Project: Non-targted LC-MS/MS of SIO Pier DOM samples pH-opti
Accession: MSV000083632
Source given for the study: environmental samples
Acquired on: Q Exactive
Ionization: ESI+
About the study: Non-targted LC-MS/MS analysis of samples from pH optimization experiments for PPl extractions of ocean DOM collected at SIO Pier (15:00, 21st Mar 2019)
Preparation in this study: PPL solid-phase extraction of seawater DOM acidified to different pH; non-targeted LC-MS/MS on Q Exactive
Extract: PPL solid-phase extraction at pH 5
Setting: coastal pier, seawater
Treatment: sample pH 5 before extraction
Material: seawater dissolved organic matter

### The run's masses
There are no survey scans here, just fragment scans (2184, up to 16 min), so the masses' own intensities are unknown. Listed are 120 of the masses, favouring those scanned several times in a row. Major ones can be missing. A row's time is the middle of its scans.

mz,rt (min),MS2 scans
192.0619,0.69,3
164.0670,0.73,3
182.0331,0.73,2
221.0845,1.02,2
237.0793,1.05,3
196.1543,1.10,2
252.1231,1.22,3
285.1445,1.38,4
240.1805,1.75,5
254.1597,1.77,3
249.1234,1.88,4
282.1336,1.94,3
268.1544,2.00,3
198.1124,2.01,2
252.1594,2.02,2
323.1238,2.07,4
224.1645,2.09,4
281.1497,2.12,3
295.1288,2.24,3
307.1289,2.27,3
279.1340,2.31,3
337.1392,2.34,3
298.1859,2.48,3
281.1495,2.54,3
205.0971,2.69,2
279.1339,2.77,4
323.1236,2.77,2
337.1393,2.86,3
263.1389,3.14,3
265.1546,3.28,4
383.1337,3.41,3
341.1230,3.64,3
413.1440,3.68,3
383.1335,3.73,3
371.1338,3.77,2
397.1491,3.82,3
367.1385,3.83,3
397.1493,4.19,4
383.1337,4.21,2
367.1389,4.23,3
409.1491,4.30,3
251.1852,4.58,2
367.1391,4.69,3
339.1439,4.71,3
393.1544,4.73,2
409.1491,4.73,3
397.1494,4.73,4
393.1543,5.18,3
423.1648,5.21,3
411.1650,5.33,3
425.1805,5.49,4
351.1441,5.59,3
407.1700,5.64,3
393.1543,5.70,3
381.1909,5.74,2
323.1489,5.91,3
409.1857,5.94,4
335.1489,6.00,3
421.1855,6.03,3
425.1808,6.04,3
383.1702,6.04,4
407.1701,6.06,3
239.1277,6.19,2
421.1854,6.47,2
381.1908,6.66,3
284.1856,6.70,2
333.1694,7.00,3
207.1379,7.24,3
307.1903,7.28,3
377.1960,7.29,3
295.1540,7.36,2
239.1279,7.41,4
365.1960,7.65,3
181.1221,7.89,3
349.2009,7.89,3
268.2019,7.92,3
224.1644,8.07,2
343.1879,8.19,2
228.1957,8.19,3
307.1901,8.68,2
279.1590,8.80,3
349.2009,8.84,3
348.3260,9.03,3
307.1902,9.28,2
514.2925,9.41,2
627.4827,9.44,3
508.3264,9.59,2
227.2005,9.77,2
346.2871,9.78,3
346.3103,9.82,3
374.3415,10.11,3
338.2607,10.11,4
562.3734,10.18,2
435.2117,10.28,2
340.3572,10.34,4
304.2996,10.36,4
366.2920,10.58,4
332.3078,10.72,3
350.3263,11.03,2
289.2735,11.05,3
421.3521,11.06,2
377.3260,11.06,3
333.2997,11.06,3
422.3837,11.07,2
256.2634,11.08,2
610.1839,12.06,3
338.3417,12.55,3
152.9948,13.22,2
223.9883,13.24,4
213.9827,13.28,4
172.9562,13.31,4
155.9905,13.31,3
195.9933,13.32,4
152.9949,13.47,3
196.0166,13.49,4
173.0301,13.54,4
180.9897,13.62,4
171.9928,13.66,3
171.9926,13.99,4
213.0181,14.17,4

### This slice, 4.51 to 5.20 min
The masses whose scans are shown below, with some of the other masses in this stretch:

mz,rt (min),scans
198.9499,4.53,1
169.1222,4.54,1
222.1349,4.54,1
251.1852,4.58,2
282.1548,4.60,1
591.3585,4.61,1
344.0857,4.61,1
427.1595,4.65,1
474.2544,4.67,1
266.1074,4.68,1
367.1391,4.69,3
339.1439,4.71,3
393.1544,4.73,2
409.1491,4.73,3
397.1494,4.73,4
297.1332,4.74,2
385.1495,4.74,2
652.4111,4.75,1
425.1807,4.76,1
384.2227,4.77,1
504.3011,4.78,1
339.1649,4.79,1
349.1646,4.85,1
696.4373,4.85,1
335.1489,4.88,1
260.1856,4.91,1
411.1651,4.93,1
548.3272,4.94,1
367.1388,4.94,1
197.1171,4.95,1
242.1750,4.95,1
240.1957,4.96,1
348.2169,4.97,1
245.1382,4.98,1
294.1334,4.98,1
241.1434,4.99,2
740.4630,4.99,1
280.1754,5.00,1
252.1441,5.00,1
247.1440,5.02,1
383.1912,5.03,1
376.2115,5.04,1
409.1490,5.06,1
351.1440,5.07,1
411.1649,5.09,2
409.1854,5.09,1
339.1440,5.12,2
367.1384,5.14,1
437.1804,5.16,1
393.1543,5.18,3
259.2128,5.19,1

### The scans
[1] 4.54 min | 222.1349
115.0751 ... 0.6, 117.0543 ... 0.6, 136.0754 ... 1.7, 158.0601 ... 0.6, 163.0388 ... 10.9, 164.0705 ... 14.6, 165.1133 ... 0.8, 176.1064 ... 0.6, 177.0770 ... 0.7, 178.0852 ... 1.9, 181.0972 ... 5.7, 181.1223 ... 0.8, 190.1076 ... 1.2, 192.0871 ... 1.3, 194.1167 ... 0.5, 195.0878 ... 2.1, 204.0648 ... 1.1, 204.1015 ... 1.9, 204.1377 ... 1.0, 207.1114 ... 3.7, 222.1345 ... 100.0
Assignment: Fragments with one fitting formula: 165.1133 C8H13N4+.

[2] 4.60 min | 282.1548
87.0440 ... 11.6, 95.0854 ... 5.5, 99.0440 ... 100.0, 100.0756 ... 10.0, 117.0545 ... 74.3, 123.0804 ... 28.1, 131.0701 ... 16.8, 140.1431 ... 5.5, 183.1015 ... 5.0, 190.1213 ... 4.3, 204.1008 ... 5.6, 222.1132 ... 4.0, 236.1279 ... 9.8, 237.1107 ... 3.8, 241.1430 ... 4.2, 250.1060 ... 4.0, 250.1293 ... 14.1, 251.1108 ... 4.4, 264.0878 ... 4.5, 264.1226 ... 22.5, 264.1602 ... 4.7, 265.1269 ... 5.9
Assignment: Neutral losses: CH4O to 250.1293. Assigned product ions: 117.0545 C5H9O3+, 99.0440 C5H7O2+. C11H24NO7+; most likely C11H20O7 as [M+NH4]+. No structure assigned. Estimated probability 0.76.

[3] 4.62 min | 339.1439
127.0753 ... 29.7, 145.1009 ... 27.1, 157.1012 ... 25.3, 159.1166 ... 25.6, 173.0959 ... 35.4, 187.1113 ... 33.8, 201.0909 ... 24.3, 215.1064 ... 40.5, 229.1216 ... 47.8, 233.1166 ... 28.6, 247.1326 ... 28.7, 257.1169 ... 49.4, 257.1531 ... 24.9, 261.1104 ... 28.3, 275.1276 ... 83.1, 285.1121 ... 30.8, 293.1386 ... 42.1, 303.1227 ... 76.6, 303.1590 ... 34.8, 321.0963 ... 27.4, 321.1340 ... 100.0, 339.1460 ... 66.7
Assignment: Neutral losses: H2O to 321.1340, 2 H2O to 303.1227, CH2O2 to 293.1386, CH2O2 + H2O to 275.1276. Fragments with one fitting formula: 159.1166 C12H15+, 157.1012 C12H13+, 145.1009 C11H13+, 127.0753 C7H11O2+.

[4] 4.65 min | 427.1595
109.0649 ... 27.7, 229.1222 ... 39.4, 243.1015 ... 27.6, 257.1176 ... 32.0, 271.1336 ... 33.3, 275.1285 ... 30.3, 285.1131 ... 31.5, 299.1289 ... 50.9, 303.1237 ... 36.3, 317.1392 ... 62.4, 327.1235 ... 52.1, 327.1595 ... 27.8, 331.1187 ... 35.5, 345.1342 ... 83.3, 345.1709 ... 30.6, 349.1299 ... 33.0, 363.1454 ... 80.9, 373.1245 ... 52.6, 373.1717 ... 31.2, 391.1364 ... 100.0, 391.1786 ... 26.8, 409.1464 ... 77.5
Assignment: Assigned product ions: 257.1176 C16H17O3+, 229.1222 C15H17O2+. C20H27O10+; most likely C20H26O10 as [M+H]+. No structure assigned.

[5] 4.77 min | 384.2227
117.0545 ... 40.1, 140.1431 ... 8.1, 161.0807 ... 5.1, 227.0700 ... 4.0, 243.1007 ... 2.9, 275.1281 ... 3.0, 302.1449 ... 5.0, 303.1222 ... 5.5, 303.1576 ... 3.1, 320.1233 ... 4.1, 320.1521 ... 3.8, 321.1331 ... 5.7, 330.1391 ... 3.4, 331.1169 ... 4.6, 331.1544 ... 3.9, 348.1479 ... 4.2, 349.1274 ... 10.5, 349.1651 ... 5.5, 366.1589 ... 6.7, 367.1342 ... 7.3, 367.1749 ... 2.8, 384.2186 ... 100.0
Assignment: Fragments with one fitting formula: 161.0807 C7H13O4+, 140.1431 C9H18N+, 117.0545 C5H9O3+.

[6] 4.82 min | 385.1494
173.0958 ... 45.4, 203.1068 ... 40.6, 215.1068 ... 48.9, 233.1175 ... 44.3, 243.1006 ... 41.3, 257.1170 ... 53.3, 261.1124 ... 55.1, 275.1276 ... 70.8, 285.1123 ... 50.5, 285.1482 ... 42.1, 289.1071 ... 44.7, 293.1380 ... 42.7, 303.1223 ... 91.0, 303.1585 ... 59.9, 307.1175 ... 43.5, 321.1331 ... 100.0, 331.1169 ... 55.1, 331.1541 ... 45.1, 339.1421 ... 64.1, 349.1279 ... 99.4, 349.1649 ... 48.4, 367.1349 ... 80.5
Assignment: Neutral losses: 2 H2O to 349.1279, 3 H2O to 331.1169, CH2O2 + H2O to 321.1331. Fragment formulas: 349.1279 C18H21O7+, 321.1331 C17H21O6+, 303.1223 C17H19O5+, 275.1276 C16H19O4+. C18H25O9+; most likely C18H24O9 as [M+H]+. No structure assigned. Estimated probability 0.81.

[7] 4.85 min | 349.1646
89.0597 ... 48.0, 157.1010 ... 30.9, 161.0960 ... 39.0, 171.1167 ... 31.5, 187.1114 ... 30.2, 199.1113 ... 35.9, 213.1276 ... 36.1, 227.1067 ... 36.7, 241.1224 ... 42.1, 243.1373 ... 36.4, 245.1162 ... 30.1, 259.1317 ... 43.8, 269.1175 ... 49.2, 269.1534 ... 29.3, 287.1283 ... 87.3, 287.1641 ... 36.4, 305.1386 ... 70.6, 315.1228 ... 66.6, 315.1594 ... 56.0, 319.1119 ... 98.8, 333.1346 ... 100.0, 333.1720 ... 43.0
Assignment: Neutral losses: C6H10O5 to 187.1114. Assigned ions: 315.1228 C18H19O5+, 305.1386 C17H21O5+, 287.1283 C17H19O4+, 269.1175 C17H17O3+, 259.1317 C16H19O3+, 89.0597 C4H9O2+. Ion formula C19H25O6+; adduct and structure open. Estimated probability 0.98.

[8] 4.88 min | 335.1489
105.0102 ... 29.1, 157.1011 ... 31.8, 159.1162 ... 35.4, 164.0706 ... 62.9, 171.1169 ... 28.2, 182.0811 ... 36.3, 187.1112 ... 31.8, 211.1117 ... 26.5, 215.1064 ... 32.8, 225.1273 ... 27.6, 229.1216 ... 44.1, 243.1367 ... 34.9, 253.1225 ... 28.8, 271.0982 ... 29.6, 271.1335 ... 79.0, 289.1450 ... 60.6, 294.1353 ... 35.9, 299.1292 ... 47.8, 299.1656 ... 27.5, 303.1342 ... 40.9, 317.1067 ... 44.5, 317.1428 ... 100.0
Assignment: Neutral losses: CH2O2 + H2O to 271.1335, C6H8O6 to 159.1162. Fragments with one fitting formula: 171.1169 C13H15+, 159.1162 C12H15+, 157.1011 C12H13+.

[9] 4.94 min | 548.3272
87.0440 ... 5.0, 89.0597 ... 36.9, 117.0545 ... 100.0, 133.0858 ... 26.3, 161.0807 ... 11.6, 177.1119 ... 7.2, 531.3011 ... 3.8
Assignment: Peaks explained: 133.0858 C6H13O3+, 117.0545 C5H9O3+, 89.0597 C4H9O2+. Likely COC(=O)COCCOCCOCCOCCOCCOCCOCCOCCOCCOCCO (C23H46O13, [M+NH4]+). Estimated probability 0.73. Class: Carboxylic acids and derivatives.
Ranked candidates for C23H46O13 [M+NH4]+: COC(=O)COCCOCCOCCOCCOCCOCCOCCOCCOCCOCCO (73%); O=C(O)CCOCCOCCOCCOCCOCCOCCOCCOCCOCCOCCO (4%); something else (23%)

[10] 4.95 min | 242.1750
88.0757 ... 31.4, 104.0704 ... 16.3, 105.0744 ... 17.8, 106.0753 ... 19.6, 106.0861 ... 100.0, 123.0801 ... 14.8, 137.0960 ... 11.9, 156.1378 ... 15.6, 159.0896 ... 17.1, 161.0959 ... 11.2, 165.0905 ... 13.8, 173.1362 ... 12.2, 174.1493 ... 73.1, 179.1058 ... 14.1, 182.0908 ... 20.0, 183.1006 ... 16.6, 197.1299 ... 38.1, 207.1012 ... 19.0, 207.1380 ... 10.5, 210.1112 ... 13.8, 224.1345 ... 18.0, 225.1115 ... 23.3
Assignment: Neutral losses: H2O + NH3 to 207.1380, C3H9N to 183.1006. Peaks explained: 183.1006 C10H15O3+, 174.1493 C9H20NO2+, 156.1378 C9H18NO+, 123.0801 C8H11O+. Best ion formula, uncertain: C13H24NO3+. Estimated probability 0.83.

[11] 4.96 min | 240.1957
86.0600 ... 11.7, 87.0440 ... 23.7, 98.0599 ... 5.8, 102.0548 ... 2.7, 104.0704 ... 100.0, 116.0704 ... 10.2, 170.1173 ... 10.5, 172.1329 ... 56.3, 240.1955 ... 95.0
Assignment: Fragment formulas: 172.1329 C9H18NO2+, 104.0704 C4H10NO2+, 87.0440 C4H7O2+. C14H26NO2+; most likely C14H25NO2 as [M+H]+. No structure assigned. Estimated probability 0.93.
Ranked candidates for C14H25NO2 [M+H]+: CC(C)=CCN(CC=C(C)C)CCCC(=O)O (in silico) (11%); something else (89%)

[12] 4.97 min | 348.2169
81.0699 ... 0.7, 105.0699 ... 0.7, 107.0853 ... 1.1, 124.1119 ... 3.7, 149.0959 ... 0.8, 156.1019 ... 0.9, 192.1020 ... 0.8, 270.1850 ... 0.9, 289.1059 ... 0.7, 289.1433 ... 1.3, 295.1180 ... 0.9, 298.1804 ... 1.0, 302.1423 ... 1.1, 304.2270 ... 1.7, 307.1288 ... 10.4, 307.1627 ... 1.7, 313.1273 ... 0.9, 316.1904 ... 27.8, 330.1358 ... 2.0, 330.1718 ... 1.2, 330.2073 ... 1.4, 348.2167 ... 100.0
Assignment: Fragments: 316.1904 C19H26NO3+, 304.2270 C19H30NO2+, 124.1119 C8H14N+. Ion formula C20H30NO4+; adduct and structure open. Estimated probability 0.98.

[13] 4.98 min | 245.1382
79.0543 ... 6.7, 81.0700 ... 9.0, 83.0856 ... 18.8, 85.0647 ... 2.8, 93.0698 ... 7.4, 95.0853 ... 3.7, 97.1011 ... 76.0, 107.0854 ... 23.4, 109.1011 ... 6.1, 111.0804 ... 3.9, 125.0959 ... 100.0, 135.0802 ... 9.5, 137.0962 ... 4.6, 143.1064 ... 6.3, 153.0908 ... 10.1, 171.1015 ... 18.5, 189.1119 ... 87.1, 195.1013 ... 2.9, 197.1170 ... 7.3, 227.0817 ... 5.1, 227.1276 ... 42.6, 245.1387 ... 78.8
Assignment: Assigned product ions: 189.1119 C9H17O4+, 125.0959 C8H13O+. Ion formula C12H21O5+; adduct and structure open. Estimated probability 0.99.

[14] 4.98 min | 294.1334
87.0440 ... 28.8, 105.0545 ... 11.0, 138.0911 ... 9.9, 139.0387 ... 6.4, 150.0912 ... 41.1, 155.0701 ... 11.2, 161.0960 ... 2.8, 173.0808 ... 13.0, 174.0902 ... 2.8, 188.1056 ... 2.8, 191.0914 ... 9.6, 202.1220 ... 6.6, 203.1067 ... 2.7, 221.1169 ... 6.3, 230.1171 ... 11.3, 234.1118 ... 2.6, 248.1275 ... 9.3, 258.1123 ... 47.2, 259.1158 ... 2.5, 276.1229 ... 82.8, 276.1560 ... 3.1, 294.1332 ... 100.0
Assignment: Peaks explained: 276.1229 C15H18NO4+, 258.1123 C15H16NO3+. C15H20NO5+; most likely C15H19NO5 as [M+H]+. No structure assigned. Estimated probability 0.72.

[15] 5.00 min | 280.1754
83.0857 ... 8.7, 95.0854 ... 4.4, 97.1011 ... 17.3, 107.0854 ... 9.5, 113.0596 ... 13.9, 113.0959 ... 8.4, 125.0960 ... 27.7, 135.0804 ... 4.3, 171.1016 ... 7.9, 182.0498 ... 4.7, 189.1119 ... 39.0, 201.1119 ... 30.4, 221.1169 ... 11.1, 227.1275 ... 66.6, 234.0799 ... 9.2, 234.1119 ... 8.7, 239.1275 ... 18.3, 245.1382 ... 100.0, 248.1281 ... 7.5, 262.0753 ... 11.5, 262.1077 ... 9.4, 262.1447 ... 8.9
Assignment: Neutral losses: H2O + NH3 to 245.1382, C3H9NO2 to 189.1119. Assigned product ions: 245.1382 C12H21O5+, 227.1275 C12H19O4+, 201.1119 C10H17O4+, 189.1119 C9H17O4+, 125.0960 C8H13O+, 97.1011 C7H13+. Tentatively the lipid MG 9:1;O2 (C12H22O6, [M+NH4]+). Estimated probability 0.54.

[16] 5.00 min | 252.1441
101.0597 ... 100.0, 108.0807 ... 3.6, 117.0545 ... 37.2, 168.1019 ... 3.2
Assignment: Fragment formulas: 117.0545 C5H9O3+, 101.0597 C5H9O2+. Ion formula C10H22NO6+; adduct and structure open. Estimated probability 1.00.

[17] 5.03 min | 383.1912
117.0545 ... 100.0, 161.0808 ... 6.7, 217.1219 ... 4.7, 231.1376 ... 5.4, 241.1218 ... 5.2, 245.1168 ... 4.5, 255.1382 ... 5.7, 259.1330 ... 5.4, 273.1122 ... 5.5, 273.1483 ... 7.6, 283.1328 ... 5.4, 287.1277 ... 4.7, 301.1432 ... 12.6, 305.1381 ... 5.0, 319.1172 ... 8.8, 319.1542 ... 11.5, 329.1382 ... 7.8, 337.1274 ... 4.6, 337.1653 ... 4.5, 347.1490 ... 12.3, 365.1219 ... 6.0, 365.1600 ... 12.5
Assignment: [M+H]+ of C16H30O10; a weak lead is COC(=O)COCCOCCOCCOCCOCCOCC(=O)OC or something close to it. Estimated probability 0.50.
Ranked candidates for C16H30O10 [M+H]+: COC(=O)COCCOCCOCCOCCOCCOCC(=O)OC (19%); O=C(O)CCOCCOCCOCCOCCOCCOCCC(=O)O (9%); something else (72%)

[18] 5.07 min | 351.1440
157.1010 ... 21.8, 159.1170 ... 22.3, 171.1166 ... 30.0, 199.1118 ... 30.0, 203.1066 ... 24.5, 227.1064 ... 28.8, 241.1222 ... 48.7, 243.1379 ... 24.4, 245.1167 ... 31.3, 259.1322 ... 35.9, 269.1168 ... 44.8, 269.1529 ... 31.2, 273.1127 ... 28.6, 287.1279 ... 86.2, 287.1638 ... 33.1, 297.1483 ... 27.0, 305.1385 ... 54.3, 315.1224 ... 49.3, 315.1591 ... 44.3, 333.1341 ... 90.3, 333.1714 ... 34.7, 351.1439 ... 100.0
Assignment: Neutral losses: H2O to 333.1341, 2 H2O to 315.1224, CH2O2 to 305.1385, CH2O2 + H2O to 287.1279. Fragments: 315.1224 C18H19O5+, 305.1385 C17H21O5+, 287.1279 C17H19O4+, 241.1222 C16H17O2+. C18H23O7+; most likely C18H22O7 as [M+H]+. No structure assigned. Estimated probability 0.88.

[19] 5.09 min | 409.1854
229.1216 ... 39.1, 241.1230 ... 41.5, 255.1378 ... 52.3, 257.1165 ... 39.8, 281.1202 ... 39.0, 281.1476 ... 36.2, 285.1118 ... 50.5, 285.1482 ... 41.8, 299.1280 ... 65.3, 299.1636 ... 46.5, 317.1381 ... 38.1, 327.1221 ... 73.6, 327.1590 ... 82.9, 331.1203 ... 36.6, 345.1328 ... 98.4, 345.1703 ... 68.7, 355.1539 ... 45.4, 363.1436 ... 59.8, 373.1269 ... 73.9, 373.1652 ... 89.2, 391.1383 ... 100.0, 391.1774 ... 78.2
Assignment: Neutral losses: 2 H2O to 373.1652, C2H6O to 363.1436, 3 H2O to 355.1539, CH2O2 + H2O to 345.1703. Assigned ions: 373.1652 C21H25O6+, 345.1328 C19H21O6+, 327.1590 C20H23O4+, 327.1221 C19H19O5+. C21H29O8+; most likely C21H28O8 as [M+H]+. No structure assigned. Estimated probability 0.89.

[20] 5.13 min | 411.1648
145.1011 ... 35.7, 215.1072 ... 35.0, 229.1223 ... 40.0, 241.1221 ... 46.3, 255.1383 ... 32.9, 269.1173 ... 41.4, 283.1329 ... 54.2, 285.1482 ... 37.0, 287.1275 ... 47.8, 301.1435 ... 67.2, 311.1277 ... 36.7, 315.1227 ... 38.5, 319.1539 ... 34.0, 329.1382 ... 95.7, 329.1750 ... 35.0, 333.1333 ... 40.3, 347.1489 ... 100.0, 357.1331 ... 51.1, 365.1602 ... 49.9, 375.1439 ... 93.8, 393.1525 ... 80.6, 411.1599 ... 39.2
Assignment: Neutral losses: 2 H2O to 375.1439, CH2O2 to 365.1602, 3 H2O to 357.1331, CH2O2 + H2O to 347.1489. Fragment formulas: 375.1439 C20H23O7+, 357.1331 C20H21O6+, 347.1489 C19H23O6+, 329.1382 C19H21O5+, 301.1435 C18H21O4+, 283.1329 C18H19O3+. [M+H]+ of C20H26O9; a weak lead is Bruceine D, CC1=CC(=O)C(O)C2(C)C1CC1OC(=O)C(O)C3(O)C4(C)OCC13C2C(O)C4O or something close to it. Estimated probability 0.70.

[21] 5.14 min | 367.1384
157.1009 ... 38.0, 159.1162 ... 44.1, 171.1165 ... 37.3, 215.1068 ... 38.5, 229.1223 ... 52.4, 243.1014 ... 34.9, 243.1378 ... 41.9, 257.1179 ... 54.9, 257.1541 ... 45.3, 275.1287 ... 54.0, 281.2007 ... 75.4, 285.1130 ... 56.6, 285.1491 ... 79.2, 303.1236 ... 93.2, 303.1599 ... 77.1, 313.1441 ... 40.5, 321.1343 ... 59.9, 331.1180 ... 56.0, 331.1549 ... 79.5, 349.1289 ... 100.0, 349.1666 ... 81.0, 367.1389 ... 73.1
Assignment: Neutral losses: H2O to 349.1289, 2 H2O to 331.1180. Assigned ions: 331.1180 C18H19O6+, 257.1179 C16H17O3+, 229.1223 C15H17O2+, 159.1162 C12H15+. C18H23O8+; most likely C18H22O8 as [M+H]+. No structure assigned. Estimated probability 0.87.

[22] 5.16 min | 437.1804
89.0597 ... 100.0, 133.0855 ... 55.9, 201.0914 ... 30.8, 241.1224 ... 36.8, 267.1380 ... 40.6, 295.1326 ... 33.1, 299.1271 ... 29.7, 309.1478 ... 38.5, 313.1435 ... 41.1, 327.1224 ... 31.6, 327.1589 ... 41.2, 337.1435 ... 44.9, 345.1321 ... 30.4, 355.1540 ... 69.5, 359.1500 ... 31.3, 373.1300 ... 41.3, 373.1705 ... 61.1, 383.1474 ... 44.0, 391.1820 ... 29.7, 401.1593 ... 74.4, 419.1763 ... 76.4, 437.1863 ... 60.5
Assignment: Neutral losses: 2 H2O to 401.1593. Fragments with one fitting formula: 133.0855 C6H13O3+, 89.0597 C4H9O2+. Often a marker: 133.0855 (polyethylene glycol unit), 89.0597 (polyethylene glycol unit); isomers are possible.

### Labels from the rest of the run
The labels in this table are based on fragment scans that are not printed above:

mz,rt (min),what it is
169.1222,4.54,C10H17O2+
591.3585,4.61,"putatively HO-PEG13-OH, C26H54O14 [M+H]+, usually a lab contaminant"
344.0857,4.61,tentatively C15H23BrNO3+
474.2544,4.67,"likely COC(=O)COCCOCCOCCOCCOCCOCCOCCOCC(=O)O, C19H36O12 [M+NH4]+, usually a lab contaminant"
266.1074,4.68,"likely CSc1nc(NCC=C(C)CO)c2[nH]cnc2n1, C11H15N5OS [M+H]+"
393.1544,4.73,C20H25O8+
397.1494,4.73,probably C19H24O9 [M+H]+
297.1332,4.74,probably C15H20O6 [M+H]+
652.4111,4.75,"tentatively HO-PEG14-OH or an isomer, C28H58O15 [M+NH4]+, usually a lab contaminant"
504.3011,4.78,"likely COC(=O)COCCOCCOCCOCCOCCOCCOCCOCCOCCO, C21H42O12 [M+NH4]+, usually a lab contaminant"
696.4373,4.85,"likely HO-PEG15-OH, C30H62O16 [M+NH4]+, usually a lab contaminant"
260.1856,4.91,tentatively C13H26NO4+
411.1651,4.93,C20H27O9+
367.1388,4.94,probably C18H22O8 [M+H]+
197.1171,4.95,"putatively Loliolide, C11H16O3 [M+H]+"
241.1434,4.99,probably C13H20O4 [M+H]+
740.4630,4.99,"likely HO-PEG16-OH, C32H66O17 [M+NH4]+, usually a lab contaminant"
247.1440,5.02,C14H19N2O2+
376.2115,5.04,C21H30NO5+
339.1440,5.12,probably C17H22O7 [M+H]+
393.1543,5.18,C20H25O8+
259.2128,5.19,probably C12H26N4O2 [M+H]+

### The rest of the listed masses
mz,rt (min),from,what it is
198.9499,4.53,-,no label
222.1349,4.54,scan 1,no label
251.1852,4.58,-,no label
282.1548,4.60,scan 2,probably C11H20O7 [M+NH4]+
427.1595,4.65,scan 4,probably C20H26O10 [M+H]+
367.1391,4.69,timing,probably [M+H-H2O]+ of the molecule that gives 385.1495 (C18H24O9)
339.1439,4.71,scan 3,no label
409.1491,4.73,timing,probably [M+H-H2O]+ of the molecule that gives 427.1595 (C20H26O10)
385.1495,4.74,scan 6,probably C18H24O9 [M+H]+
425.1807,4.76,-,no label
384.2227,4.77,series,"likely an ethoxylated polymer, in a series 44.026 Da apart in neutral mass"
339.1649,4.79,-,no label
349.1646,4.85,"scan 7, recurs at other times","C19H25O6+ (perhaps background, or a peak's tail)"
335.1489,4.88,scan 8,no label
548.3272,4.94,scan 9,"likely COC(=O)COCCOCCOCCOCCOCCOCCOCCOCCOCCOCCO, C23H46O13 [M+NH4]+, usually a lab contaminant"
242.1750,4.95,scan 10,tentatively C13H24NO3+
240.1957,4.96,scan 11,probably C14H25NO2 [M+H]+
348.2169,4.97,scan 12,C20H30NO4+
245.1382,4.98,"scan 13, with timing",probably [M+H-H2O]+ of the molecule that gives 280.1754 (tentatively MG 9:1;O2)
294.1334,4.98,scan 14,probably C15H19NO5 [M+H]+
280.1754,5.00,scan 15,"tentatively MG 9:1;O2, C12H22O6 [M+NH4]+"
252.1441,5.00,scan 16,C10H22NO6+
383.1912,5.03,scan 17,"tentatively COC(=O)COCCOCCOCCOCCOCCOCC(=O)OC or an isomer, C16H30O10 [M+H]+, usually a lab contaminant"
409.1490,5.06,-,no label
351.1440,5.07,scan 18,probably C18H22O7 [M+H]+
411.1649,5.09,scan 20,"tentatively Bruceine D or an isomer, C20H26O9 [M+H]+"
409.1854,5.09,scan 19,probably C21H28O8 [M+H]+
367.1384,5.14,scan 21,probably C18H22O8 [M+H]+
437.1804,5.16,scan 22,no label

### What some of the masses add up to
- At 4.65 min, 2 masses probably come from one molecule, C20H26O10: 427.1595 [M+H]+ and 409.1491 [M+H-H2O]+.
- At 4.74 min, 2 masses probably come from one molecule, C18H24O9: 385.1495 [M+H]+ and 367.1391 [M+H-H2O]+.
- At 5.00 min, 2 masses probably come from one molecule, tentatively MG 9:1;O2 (C12H22O6): 280.1754 [M+NH4]+ and 245.1382 [M+H-H2O]+.